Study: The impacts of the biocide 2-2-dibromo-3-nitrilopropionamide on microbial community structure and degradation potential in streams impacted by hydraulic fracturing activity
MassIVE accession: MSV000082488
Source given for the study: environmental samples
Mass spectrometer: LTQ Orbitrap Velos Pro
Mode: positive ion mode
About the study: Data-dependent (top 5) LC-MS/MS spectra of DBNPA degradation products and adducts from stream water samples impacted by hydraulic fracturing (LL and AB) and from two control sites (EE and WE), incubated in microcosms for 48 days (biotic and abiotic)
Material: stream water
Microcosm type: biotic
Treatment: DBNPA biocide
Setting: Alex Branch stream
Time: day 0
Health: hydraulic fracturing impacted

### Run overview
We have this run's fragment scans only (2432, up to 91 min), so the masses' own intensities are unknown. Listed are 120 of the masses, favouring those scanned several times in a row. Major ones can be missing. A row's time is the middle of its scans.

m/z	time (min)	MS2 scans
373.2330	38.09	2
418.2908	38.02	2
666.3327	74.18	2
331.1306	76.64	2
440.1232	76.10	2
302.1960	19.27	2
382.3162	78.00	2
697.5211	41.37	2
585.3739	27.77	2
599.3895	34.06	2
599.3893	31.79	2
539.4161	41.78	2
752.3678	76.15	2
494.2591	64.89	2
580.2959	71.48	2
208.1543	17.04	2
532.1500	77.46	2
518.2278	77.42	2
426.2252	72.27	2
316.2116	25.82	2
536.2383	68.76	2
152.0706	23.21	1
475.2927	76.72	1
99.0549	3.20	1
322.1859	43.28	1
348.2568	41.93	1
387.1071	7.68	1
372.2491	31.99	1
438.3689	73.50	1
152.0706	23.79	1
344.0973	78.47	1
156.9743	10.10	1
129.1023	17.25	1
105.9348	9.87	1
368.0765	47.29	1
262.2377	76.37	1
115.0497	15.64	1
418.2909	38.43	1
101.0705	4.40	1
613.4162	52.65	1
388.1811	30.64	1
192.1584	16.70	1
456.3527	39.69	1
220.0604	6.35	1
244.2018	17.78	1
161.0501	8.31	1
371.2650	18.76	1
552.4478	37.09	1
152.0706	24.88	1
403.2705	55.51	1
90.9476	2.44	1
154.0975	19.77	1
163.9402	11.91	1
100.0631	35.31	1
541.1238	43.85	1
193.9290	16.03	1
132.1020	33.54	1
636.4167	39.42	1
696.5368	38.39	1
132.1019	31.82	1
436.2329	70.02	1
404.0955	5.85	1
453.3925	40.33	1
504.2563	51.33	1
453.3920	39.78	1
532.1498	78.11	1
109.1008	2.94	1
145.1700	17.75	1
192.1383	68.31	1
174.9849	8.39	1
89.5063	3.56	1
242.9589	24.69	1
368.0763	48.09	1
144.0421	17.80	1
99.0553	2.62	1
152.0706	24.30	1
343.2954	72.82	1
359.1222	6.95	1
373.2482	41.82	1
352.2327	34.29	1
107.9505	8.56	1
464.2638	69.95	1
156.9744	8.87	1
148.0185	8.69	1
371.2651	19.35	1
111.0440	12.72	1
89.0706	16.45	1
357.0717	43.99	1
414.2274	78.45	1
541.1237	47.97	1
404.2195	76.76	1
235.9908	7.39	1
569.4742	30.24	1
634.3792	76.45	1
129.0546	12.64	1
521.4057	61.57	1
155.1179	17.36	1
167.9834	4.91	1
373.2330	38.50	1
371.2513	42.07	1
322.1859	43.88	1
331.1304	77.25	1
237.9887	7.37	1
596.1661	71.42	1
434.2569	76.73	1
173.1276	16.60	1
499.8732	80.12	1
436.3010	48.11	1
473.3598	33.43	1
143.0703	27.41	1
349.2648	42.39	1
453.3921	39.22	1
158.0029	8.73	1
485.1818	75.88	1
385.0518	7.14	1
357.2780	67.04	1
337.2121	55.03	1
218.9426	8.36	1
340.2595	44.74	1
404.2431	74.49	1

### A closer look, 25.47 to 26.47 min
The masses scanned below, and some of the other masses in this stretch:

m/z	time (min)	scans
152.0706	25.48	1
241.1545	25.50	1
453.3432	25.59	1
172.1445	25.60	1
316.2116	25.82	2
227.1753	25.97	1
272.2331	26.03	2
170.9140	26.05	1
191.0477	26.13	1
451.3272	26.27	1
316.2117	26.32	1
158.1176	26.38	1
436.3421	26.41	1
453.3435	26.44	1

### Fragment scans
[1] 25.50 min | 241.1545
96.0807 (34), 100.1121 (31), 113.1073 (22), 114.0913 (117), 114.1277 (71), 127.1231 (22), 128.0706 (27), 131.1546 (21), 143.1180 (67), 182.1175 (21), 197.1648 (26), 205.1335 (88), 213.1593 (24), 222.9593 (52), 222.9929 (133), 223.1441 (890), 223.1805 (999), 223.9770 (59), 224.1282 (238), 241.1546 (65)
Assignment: C12H21N2O3+; most likely C12H20N2O3 as [M+H]+. No structure assigned.
Assigned peaks:
- 114.0913 C6H12NO+
- 114.1277 C7H16N+
- 143.1180 C7H15N2O+ (C5H6O2 lost)
- 205.1335 C12H17N2O+ (2 H2O lost)
- 223.1441 C12H19N2O2+ (H2O lost)
- 224.1282 C12H18NO3+ (NH3 lost)
- 241.1546 precursor

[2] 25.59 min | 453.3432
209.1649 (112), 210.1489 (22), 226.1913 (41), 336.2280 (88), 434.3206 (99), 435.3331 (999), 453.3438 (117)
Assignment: Tentatively O=C1CCCCC(=O)NCCCCCCNC(=O)CCCCC(=O)NCCCCCCN1 (C24H44N4O4, [M+H]+). Class: Lactams.
Ranked candidates for C24H44N4O4 [M+H]+:
- O=C1CCCCC(=O)NCCCCCCNC(=O)CCCCC(=O)NCCCCCCN1 0.63
- O=C1CCCCCNC(=O)CCCCCNC(=O)CCCCCNC(=O)CCCCCN1 0.08
- something else 0.29
Assigned peaks:
- 209.1649 C12H21N2O+
- 226.1913 C12H24N3O+
- 336.2280 C18H30N3O3+
- 435.3331 C24H43N4O3+ (H2O lost)
- 453.3438 precursor

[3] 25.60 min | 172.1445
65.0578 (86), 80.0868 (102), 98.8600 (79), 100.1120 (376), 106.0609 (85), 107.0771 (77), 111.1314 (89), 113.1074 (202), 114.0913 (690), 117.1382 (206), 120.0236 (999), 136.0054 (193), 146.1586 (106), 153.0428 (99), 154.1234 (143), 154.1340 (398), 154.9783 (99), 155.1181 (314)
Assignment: C8H18N3O+; most likely C8H17N3O as [M+H]+. No structure assigned.
Ranked candidates for C8H17N3O [M+H]+:
- CC(=N)NCCCCNC(C)=O (in silico) 0.10
- something else 0.90
Assigned peaks:
- 100.1120 C6H14N+ (C2H4N2O lost)
- 113.1074 C6H13N2+ (C2H5NO lost)
- 114.0913 C6H12NO+ (C2H6N2 lost)
- 117.1382 C6H17N2+ (C2HNO lost)
- 154.1340 C8H16N3+ (H2O lost)
- 155.1181 C8H15N2O+ (NH3 lost)

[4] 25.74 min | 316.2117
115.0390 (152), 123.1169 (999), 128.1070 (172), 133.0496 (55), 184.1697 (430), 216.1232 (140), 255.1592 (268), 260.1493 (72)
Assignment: [M+H]+ of C16H29NO5; a weak lead is COC(=O)CCC(=O)OCCN1C(C)(C)CC(O)CC1(C)C or something close to it. Class: Fatty Acyls.
Ranked candidates for C16H29NO5 [M+H]+:
- COC(=O)CCC(=O)OCCN1C(C)(C)CC(O)CC1(C)C 0.26
- C=C(CC(=O)OC)OOCCN1C(C)(C)CC(O)CC1(C)C 0.12
- COC(=O)CCC(=O)OCCN1C(C)(C)CCC(O)C1(C)C 0.04
- something else 0.58
Assigned peaks:
- 115.0390 C5H7O3+
- 123.1169 C9H15+
- 128.1070 C7H14NO+
- 133.0496 C5H9O4+
- 184.1697 C11H22NO+
- 216.1232 C10H18NO4+
- 255.1592 C14H23O4+ (C2H7NO lost)
- 260.1493 C12H22NO5+ (C4H8 lost)

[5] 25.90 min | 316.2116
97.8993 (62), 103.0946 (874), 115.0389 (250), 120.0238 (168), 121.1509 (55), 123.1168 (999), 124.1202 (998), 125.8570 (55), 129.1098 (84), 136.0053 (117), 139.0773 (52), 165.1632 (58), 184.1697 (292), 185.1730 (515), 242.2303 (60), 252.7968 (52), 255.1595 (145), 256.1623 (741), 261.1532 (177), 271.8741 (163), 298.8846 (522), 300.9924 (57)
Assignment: Tentative composition C16H30NO5+. A better scan would help confirm this. Much of the strong signal is not assigned to this ion.

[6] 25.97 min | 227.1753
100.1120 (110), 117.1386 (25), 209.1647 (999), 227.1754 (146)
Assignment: C12H23N2O2+; most likely C12H22N2O2 as [M+H]+. No structure assigned.
Ranked candidates for C12H22N2O2 [M+H]+:
- 1,8-diazacyclotetradecane-2,7-dione, O=C1CCCCC(=O)NCCCCCCN1 0.23
- something else 0.77
Assigned peaks:
- 100.1120 C6H14N+
- 209.1647 C12H21N2O+ (H2O lost)
- 227.1754 precursor

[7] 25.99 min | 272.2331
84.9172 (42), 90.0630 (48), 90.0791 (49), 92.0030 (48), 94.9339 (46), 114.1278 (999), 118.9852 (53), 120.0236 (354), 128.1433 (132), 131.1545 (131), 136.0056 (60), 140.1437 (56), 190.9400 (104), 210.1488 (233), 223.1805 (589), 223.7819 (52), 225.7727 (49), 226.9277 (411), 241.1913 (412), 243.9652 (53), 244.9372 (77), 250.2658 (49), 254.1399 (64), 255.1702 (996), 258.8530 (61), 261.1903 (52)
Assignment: Neutral losses: CH5N to 241.1913. Fragments with one fitting formula: 140.1437 C9H18N+, 131.1545 C7H19N2+, 128.1433 C8H18N+, 114.1278 C7H16N+.

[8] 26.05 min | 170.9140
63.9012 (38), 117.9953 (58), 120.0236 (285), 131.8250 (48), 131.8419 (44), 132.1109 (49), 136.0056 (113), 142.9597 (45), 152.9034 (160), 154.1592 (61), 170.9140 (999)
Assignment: Neutral losses: H2O to 152.9034.

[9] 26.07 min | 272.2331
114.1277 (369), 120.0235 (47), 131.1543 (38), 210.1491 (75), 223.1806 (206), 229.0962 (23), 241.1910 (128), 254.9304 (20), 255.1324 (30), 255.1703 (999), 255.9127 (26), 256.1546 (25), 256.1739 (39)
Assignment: Neutral losses: CH5N to 241.1910. Fragments with one fitting formula: 114.1277 C7H16N+.

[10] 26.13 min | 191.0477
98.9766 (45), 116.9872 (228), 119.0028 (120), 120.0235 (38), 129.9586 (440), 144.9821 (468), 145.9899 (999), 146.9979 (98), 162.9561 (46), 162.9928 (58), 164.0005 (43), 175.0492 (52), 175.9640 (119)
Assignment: Reads as metal adduct ion.

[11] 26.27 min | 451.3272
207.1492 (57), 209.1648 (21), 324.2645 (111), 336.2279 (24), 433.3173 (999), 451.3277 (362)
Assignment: C24H43N4O4+; most likely C24H42N4O4 as [M+H]+. No structure assigned. Class: Lactams.
Ranked candidates for C24H42N4O4 [M+H]+:
- O=C1CCCCC(=O)NCCCCCCNC(=O)CCCCC(=O)NCCCCC=CN1 (in silico) 0.17
- something else 0.83
Assigned peaks:
- 207.1492 C12H19N2O+
- 324.2645 C18H34N3O2+
- 433.3173 C24H41N4O3+ (H2O lost)
- 451.3277 precursor

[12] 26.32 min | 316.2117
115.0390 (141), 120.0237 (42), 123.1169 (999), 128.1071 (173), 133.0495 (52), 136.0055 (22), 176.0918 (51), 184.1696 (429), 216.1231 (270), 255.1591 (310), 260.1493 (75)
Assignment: [M+H]+ of C16H29NO5; a weak lead is COC(=O)CCC(=O)OCCN1C(C)(C)CC(O)CC1(C)C or something close to it. Class: Fatty Acyls.
Ranked candidates for C16H29NO5 [M+H]+:
- COC(=O)CCC(=O)OCCN1C(C)(C)CC(O)CC1(C)C 0.26
- C=C(CC(=O)OC)OOCCN1C(C)(C)CC(O)CC1(C)C 0.12
- COC(=O)CCC(=O)OCCN1C(C)(C)CCC(O)C1(C)C 0.04
- something else 0.58
Assigned peaks:
- 115.0390 C5H7O3+
- 123.1169 C9H15+
- 128.1071 C7H14NO+
- 133.0495 C5H9O4+
- 176.0918 C7H14NO4+
- 184.1696 C11H22NO+
- 216.1231 C10H18NO4+
- 255.1591 C14H23O4+ (C2H7NO lost)
- 260.1493 C12H22NO5+ (C4H8 lost)

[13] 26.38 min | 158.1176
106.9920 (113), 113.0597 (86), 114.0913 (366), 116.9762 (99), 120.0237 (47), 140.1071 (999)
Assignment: C8H16NO2+; most likely C8H15NO2 as [M+H]+. No structure assigned.
Assigned peaks:
- 113.0597 C6H9O2+ (C2H7N lost)
- 114.0913 C6H12NO+ (C2H4O lost)
- 140.1071 C8H14NO+ (H2O lost)

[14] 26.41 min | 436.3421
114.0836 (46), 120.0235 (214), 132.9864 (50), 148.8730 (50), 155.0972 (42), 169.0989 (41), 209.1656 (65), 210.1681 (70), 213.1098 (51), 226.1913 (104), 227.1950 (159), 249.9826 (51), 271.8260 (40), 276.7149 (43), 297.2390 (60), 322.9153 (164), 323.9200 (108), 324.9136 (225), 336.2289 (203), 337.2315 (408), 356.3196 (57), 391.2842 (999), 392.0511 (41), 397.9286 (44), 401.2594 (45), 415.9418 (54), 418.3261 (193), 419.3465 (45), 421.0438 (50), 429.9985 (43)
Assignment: Tentative composition C26H46NO4+.

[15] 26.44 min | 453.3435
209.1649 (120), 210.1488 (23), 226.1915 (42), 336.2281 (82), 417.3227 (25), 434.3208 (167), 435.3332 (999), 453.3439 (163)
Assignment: Tentatively O=C1CCCCC(=O)NCCCCCCNC(=O)CCCCC(=O)NCCCCCCN1 (C24H44N4O4, [M+H]+). Class: Lactams.
Ranked candidates for C24H44N4O4 [M+H]+:
- O=C1CCCCC(=O)NCCCCCCNC(=O)CCCCC(=O)NCCCCCCN1 0.62
- O=C1CCCCCNC(=O)CCCCCNC(=O)CCCCCNC(=O)CCCCCN1 0.08
- something else 0.30
Assigned peaks:
- 209.1649 C12H21N2O+
- 226.1915 C12H24N3O+
- 336.2281 C18H30N3O3+
- 435.3332 C24H43N4O3+ (H2O lost)
- 453.3439 precursor

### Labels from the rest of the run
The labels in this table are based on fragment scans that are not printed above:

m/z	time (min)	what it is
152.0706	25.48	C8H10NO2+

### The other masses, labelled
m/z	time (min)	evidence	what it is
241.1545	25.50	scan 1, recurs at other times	probably C12H20N2O3 [M+H]+ (perhaps background, or a peak's tail)
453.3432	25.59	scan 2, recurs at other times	tentatively O=C1CCCCC(=O)NCCCCCCNC(=O)CCCCC(=O)NCCCCCCN1, C24H44N4O4 [M+H]+, usually a lab contaminant (perhaps background, or a peak's tail)
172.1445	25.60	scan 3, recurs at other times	probably C8H17N3O [M+H]+ (perhaps background, or a peak's tail)
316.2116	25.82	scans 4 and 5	tentatively COC(=O)CCC(=O)OCCN1C(C)(C)CC(O)CC1(C)C or an isomer, C16H29NO5 [M+H]+, usually a lab contaminant
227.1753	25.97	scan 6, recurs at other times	probably C12H22N2O2 [M+H]+ (perhaps background, or a peak's tail)
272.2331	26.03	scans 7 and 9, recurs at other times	not assigned (perhaps background, or a peak's tail)
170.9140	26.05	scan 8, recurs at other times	not assigned (perhaps background, or a peak's tail)
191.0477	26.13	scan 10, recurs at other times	probably a metal adduct ion (perhaps background, or a peak's tail)
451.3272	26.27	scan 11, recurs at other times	probably C24H42N4O4 [M+H]+ (perhaps background, or a peak's tail)
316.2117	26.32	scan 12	tentatively COC(=O)CCC(=O)OCCN1C(C)(C)CC(O)CC1(C)C or an isomer, C16H29NO5 [M+H]+, usually a lab contaminant
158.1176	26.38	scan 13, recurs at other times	probably C8H15NO2 [M+H]+ (perhaps background, or a peak's tail)
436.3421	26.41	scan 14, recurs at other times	tentatively C26H46NO4+ (perhaps background, or a peak's tail)
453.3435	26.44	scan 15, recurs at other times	tentatively O=C1CCCCC(=O)NCCCCCCNC(=O)CCCCC(=O)NCCCCCCN1, C24H44N4O4 [M+H]+, usually a lab contaminant (perhaps background, or a peak's tail)